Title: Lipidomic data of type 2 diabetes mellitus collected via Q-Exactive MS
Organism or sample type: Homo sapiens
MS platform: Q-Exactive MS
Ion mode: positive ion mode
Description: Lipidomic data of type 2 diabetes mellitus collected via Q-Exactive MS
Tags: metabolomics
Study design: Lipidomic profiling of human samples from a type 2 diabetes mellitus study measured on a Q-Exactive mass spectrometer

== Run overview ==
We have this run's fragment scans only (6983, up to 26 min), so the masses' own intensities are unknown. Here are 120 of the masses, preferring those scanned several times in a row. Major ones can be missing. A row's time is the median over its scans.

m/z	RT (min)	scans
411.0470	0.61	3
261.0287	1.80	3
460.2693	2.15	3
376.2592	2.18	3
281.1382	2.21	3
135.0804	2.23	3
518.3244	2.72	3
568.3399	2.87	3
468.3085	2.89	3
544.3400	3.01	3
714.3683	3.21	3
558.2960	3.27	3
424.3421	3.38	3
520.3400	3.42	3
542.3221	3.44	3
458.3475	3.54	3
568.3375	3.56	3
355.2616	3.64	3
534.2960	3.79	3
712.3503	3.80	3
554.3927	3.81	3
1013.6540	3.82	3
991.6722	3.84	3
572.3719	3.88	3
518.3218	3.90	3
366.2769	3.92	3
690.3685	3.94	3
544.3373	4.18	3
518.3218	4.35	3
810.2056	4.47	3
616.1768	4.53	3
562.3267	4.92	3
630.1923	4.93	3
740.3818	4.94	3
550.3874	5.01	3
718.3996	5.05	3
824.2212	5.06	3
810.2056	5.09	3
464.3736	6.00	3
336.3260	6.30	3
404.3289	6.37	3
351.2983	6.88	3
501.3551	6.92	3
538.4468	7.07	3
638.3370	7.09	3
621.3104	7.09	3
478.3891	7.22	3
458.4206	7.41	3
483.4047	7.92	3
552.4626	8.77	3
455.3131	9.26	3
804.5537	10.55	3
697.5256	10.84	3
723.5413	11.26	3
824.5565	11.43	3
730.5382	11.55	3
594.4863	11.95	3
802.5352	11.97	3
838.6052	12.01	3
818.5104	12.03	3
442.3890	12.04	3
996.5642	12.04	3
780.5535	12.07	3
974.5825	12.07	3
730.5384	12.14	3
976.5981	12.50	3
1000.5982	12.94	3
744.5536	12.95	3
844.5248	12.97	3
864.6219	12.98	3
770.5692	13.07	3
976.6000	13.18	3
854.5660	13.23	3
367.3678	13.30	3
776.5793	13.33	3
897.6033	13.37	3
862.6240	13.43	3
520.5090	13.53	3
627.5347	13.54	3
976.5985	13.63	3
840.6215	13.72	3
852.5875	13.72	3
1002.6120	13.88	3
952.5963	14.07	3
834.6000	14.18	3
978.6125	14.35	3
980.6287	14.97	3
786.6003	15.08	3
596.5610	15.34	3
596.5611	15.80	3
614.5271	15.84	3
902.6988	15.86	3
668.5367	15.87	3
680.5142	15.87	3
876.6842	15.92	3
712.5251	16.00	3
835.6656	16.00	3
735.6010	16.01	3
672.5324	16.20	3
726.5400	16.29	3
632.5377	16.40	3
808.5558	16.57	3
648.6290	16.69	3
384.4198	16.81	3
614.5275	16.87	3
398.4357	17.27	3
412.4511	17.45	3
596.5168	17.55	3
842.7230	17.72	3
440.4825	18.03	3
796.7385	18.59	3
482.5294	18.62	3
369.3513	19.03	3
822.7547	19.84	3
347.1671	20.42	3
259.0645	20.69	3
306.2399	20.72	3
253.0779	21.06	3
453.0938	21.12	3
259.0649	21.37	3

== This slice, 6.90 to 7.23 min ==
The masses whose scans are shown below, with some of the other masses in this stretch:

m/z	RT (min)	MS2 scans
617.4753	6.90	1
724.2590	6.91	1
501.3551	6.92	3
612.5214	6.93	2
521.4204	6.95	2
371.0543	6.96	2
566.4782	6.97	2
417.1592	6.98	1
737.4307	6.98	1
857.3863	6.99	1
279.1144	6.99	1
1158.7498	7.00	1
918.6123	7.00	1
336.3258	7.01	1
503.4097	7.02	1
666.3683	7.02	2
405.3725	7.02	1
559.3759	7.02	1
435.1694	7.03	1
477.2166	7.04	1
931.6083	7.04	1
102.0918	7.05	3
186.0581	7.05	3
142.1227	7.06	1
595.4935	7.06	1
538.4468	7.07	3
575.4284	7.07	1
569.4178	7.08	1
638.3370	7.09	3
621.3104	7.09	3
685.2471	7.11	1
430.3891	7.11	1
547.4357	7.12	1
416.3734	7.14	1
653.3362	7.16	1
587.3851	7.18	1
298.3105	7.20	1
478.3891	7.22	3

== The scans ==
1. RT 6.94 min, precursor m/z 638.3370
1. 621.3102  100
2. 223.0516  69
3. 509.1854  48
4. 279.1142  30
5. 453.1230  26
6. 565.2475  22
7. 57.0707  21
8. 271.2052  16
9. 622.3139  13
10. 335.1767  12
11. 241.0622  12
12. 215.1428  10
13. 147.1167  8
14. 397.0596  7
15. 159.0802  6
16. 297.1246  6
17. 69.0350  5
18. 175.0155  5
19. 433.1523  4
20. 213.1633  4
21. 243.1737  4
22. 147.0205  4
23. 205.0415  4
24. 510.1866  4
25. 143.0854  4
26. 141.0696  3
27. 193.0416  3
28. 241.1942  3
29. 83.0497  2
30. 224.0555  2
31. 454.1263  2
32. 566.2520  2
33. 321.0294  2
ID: Ion formula C33H54NO7P2+; adduct and structure open.
Annotated peaks: m/z 509.1854 C25H35O7P2+; m/z 453.1230 C21H27O7P2+; m/z 335.1767 C12H33O6P2+; m/z 241.0622 C11H14O4P+; m/z 223.0516 C11H12O3P+; m/z 215.1428 C15H19O+; m/z 175.0155 C6H8O4P+; m/z 159.0802 C11H11O+; m/z 147.1167 C11H15+; m/z 57.0707 C4H9+

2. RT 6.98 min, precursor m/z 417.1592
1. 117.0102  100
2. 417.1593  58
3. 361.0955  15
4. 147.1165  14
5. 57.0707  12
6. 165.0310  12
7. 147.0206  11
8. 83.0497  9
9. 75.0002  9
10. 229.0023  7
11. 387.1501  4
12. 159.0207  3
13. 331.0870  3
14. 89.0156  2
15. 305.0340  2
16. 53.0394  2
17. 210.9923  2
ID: [M+H]+ of C19H30O6P2; a weak lead is CC(C)(C)c1ccc(OP2OCC3(COP(O)OC3)CO2)c(C(C)(C)C)c1 or something close to it.
Ranked candidates for C19H30O6P2 [M+H]+: 42% CC(C)(C)c1ccc(OP2OCC3(COP(O)OC3)CO2)c(C(C)(C)C)c1; 3% CCCCOP1OCC2(CO1)COP(Oc1ccc(C(C)(C)C)cc1)OC2 (in silico); 55% something else
Annotated peaks: m/z 417.1593 precursor; m/z 147.1165 C11H15+; m/z 147.0206 C5H8O3P+; m/z 83.0497 C5H7O+; m/z 57.0707 C4H9+

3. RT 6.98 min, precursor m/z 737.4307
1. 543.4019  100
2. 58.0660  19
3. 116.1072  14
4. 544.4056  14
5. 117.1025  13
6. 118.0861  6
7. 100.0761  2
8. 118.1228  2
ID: By mass alone: 118.0861 C5H12NO2+, 117.1025 C5H13N2O+, 116.1072 C6H14NO+.

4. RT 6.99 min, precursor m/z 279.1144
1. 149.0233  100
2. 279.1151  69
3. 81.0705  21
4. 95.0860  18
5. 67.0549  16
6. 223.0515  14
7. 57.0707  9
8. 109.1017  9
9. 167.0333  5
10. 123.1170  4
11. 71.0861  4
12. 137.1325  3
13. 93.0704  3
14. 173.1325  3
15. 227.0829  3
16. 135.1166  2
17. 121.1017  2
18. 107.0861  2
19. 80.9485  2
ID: Precursor loses C4H8 to 223.0515. By mass alone: 109.1017 C8H13+, 95.0860 C7H11+, 81.0705 C6H9+, 67.0549 C5H7+. Formula candidates: C15H20O3P+, score 0.16.

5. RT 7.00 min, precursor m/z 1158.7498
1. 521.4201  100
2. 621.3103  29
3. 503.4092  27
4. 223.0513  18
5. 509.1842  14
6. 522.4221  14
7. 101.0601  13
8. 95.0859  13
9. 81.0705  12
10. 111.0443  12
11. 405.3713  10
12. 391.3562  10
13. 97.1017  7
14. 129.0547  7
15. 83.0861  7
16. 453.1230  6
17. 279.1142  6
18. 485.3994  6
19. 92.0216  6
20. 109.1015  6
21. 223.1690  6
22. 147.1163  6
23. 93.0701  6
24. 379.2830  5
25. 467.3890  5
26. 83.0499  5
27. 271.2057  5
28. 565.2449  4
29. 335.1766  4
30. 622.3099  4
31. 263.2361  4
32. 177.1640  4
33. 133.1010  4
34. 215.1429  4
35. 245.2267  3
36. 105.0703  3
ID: By mass alone: 129.0547 C6H9O3+, 111.0443 C6H7O2+, 109.1015 C8H13+, 101.0601 C5H9O2+, 97.1017 C7H13+, 95.0859 C7H11+, 93.0701 C7H9+, 83.0861 C6H11+, 81.0705 C6H9+.

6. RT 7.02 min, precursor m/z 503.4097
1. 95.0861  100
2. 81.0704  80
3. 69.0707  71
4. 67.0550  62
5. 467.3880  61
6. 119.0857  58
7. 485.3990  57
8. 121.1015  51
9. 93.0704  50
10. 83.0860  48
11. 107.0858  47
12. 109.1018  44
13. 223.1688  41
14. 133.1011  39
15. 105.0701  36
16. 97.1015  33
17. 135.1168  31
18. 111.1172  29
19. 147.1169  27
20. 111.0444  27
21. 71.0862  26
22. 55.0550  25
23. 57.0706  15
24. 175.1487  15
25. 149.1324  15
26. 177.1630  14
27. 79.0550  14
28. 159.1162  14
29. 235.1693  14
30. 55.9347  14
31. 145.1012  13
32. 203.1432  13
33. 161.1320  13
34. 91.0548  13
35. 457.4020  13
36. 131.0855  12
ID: By mass alone: 149.1324 C11H17+, 147.1169 C11H15+, 145.1012 C11H13+, 135.1168 C10H15+, 133.1011 C10H13+, 131.0855 C10H11+, 121.1015 C9H13+, 119.0857 C9H11+, 111.1172 C8H15+, 111.0444 C6H7O2+, 109.1018 C8H13+, 107.0858 C8H11+, 105.0701 C8H9+, 97.1015 C7H13+, 95.0861 C7H11+, 93.0704 C7H9+, 91.0548 C7H7+, 83.0860 C6H11+, 81.0704 C6H9+, 79.0550 C6H7+, 71.0862 C5H11+.

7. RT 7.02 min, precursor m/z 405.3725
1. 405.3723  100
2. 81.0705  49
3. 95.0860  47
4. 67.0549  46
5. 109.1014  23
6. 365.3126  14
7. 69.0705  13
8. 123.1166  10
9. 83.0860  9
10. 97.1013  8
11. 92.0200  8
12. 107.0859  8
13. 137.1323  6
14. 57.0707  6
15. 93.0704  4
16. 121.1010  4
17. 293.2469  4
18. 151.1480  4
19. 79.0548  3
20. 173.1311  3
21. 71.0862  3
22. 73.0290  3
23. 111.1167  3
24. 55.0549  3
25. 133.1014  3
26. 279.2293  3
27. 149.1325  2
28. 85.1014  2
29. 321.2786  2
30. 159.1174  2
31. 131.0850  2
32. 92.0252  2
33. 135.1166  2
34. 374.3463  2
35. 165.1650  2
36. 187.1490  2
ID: Likely formula C27H48O2 ([M+H]+, ion C27H49O2+). Class: Fatty Acyls.
Annotated peaks: m/z 405.3723 precursor; m/z 159.1174 C12H15+; m/z 151.1480 C11H19+; m/z 149.1325 C11H17+; m/z 137.1323 C10H17+; m/z 133.1014 C10H13+; m/z 131.0850 C10H11+; m/z 123.1166 C9H15+; m/z 121.1010 C9H13+; m/z 111.1167 C8H15+; m/z 109.1014 C8H13+; m/z 107.0859 C8H11+; m/z 97.1013 C7H13+; m/z 95.0860 C7H11+; m/z 93.0704 C7H9+; m/z 85.1014 C6H13+; m/z 83.0860 C6H11+; m/z 81.0705 C6H9+; m/z 79.0548 C6H7+; m/z 73.0290 C3H5O2+; m/z 71.0862 C5H11+; m/z 69.0705 C5H9+; m/z 67.0549 C5H7+; m/z 57.0707 C4H9+; m/z 55.0549 C4H7+

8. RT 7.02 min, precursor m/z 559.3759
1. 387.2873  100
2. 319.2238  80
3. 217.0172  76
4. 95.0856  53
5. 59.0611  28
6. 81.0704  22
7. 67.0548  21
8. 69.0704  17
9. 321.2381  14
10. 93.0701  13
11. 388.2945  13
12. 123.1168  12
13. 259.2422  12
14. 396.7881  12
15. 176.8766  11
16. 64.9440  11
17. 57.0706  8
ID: Best ion formula, uncertain: C32H56KO5+. This ion alone may not settle the call.

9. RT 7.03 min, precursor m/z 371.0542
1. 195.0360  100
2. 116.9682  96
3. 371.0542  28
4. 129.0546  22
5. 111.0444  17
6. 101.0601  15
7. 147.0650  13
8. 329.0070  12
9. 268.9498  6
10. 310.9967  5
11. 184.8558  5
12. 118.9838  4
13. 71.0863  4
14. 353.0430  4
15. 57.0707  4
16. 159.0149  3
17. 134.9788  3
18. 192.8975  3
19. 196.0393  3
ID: Likely metal adduct ion.

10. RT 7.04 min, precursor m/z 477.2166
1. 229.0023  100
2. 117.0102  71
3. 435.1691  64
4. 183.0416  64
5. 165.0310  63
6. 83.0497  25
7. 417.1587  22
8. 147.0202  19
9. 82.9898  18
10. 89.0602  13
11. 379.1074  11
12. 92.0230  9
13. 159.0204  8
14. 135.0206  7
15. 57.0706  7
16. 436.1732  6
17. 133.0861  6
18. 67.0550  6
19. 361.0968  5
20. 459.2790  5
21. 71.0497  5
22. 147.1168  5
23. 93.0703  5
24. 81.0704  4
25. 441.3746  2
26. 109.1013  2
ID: By mass alone: 133.0861 C6H13O3+, 89.0602 C4H9O2+, 83.0497 C5H7O+, 71.0497 C4H7O+.

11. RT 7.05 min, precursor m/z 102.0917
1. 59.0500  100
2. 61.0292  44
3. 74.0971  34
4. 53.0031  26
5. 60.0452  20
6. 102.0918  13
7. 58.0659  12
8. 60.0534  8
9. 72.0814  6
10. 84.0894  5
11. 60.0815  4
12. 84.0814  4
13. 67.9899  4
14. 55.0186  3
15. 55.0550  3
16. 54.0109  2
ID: Best ion formula, uncertain: C5H12NO+. May be an in-source fragment.
Annotated peaks: m/z 102.0918 precursor; m/z 74.0971 C4H12N+ (CO lost); m/z 72.0814 C4H10N+ (CH2O lost); m/z 60.0452 C2H6NO+ (C3H6 lost); m/z 59.0500 C3H7O+ (C2H5N lost); m/z 58.0659 C3H8N+ (C2H4O lost)

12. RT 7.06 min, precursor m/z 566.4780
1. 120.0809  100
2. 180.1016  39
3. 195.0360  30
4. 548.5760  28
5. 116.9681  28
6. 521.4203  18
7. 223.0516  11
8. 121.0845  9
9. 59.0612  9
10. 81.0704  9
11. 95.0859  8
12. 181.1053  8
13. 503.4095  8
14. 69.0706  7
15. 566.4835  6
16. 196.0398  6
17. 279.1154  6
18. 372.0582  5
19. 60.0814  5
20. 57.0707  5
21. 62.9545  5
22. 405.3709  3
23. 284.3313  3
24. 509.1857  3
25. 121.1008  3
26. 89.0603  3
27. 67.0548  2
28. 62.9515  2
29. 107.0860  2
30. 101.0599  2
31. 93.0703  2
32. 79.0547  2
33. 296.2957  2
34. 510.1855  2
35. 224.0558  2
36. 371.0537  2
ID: Best ion formula, uncertain: C34H64NO5+. This scan alone may not settle the call.
Annotated peaks: m/z 566.4835 precursor; m/z 521.4203 C32H57O5+ (C2H7N lost); m/z 503.4095 C32H55O4+; m/z 180.1016 C10H14NO2+; m/z 95.0859 C7H11+; m/z 81.0704 C6H9+; m/z 69.0706 C5H9+; m/z 57.0707 C4H9+

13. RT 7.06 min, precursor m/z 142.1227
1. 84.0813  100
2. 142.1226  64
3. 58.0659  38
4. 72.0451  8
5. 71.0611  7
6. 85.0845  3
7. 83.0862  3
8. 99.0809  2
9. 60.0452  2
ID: Likely formula C8H15NO ([M+H]+, ion C8H16NO+).
Annotated peaks: m/z 142.1226 precursor; m/z 84.0813 C5H10N+ (C3H6O lost); m/z 72.0451 C3H6NO+ (C5H10 lost); m/z 58.0659 C3H8N+ (C5H8O lost)

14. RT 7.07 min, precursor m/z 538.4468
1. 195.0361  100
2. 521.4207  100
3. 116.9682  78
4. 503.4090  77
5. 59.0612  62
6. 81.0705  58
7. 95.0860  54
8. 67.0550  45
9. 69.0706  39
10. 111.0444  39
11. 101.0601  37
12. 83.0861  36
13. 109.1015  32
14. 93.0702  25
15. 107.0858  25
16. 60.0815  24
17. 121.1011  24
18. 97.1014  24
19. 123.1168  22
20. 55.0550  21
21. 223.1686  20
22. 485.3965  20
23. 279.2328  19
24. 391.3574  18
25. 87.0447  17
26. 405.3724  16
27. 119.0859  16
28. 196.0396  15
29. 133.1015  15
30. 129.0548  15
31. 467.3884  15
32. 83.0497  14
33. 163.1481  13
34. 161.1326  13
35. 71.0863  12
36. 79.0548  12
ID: Best ion formula, uncertain: C32H60NO5+. This scan alone may not settle the call.
Annotated peaks: m/z 521.4207 C32H57O5+ (NH3 lost); m/z 467.3884 C32H51O2+; m/z 391.3574 C26H47O2+; m/z 279.2328 C18H31O2+; m/z 163.1481 C12H19+; m/z 161.1326 C12H17+; m/z 133.1015 C10H13+; m/z 129.0548 C6H9O3+; m/z 123.1168 C9H15+; m/z 121.1011 C9H13+; m/z 119.0859 C9H11+; m/z 111.0444 C6H7O2+; m/z 109.1015 C8H13+; m/z 107.0858 C8H11+; m/z 101.0601 C5H9O2+; m/z 97.1014 C7H13+; m/z 95.0860 C7H11+; m/z 93.0702 C7H9+; m/z 87.0447 C4H7O2+; m/z 83.0861 C6H11+; m/z 83.0497 C5H7O+; m/z 81.0705 C6H9+; m/z 79.0548 C6H7+; m/z 71.0863 C5H11+; m/z 69.0706 C5H9+; m/z 67.0550 C5H7+; m/z 55.0550 C4H7+

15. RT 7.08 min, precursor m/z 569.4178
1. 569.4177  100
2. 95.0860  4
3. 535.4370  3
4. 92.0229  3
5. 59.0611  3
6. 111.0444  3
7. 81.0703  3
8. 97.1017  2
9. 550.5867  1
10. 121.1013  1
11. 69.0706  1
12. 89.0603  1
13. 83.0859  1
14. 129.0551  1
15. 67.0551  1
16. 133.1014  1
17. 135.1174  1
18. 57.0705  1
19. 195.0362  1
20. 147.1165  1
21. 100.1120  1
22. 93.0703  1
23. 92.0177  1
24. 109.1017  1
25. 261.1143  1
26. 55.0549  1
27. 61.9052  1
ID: By mass alone: 135.1174 C10H15+, 133.1014 C10H13+, 129.0551 C6H9O3+, 121.1013 C9H13+, 111.0444 C6H7O2+, 109.1017 C8H13+, 100.1120 C6H14N+, 97.1017 C7H13+, 95.0860 C7H11+, 93.0703 C7H9+, 89.0603 C4H9O2+, 83.0859 C6H11+, 81.0703 C6H9+, 69.0706 C5H9+, 59.0611 C2H7N2+, 57.0705 C4H9+, 55.0549 C4H7+. Often a marker: 89.0603 (polyethylene glycol unit); isomers are possible.

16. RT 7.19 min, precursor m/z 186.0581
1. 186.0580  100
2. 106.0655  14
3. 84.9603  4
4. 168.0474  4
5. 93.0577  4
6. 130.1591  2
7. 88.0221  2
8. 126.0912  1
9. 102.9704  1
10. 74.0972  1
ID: Best ion formula, uncertain: C8H12NO2S+.
Annotated peaks: m/z 186.0580 precursor; m/z 168.0474 C8H10NOS+ (H2O lost); m/z 126.0912 C7H12NO+ (COS lost); m/z 106.0655 C7H8N+ (CH4O2S lost); m/z 93.0577 C6H7N+•; m/z 88.0221 C3H6NS+ (C5H6O2 lost)

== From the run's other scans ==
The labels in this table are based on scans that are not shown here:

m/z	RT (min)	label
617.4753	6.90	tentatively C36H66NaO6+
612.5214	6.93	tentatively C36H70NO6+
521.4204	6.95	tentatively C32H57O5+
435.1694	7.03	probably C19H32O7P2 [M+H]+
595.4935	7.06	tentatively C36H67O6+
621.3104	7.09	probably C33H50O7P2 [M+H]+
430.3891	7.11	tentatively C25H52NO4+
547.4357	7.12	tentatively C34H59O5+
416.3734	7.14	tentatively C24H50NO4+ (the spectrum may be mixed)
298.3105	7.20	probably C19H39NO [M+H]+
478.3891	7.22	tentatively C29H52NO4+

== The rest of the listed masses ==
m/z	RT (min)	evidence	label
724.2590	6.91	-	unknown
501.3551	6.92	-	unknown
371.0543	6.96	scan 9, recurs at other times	probably a metal adduct ion (perhaps background, or a peak's tail)
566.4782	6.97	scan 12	tentatively C34H64NO5+
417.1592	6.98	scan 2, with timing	tentatively CC(C)(C)c1ccc(OP2OCC3(COP(O)OC3)CO2)c(C(C)(C)C)c1 or an isomer, C19H30O6P2 [M+H]+, usually a lab contaminant, though it may just be [M+H-H2O]+ of the molecule that gives 435.1694 (C19H32O7P2)
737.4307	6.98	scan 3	unknown
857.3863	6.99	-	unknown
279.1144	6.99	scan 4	unknown
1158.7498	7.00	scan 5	unknown
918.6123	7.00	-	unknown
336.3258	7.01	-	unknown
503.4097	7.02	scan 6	unknown
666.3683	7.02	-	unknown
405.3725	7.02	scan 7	probably C27H48O2 [M+H]+
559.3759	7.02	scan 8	tentatively C32H56KO5+
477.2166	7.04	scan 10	unknown
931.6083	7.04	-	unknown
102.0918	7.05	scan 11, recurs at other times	tentatively C5H12NO+ (perhaps background, or a peak's tail)
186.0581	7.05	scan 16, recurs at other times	tentatively C8H12NO2S+ (perhaps background, or a peak's tail)
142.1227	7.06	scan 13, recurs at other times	probably C8H15NO [M+H]+ (perhaps background, or a peak's tail)
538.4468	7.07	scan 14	tentatively C32H60NO5+
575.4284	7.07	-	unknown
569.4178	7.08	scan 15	unknown
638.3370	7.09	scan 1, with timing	probably [M+NH4]+ of the molecule that gives 621.3104 (C33H50O7P2)
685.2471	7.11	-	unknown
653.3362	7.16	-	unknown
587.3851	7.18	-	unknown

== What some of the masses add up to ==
- At 7.09 min, 2 masses probably come from one molecule, C33H50O7P2: 621.3104 [M+H]+ and 638.3370 [M+NH4]+.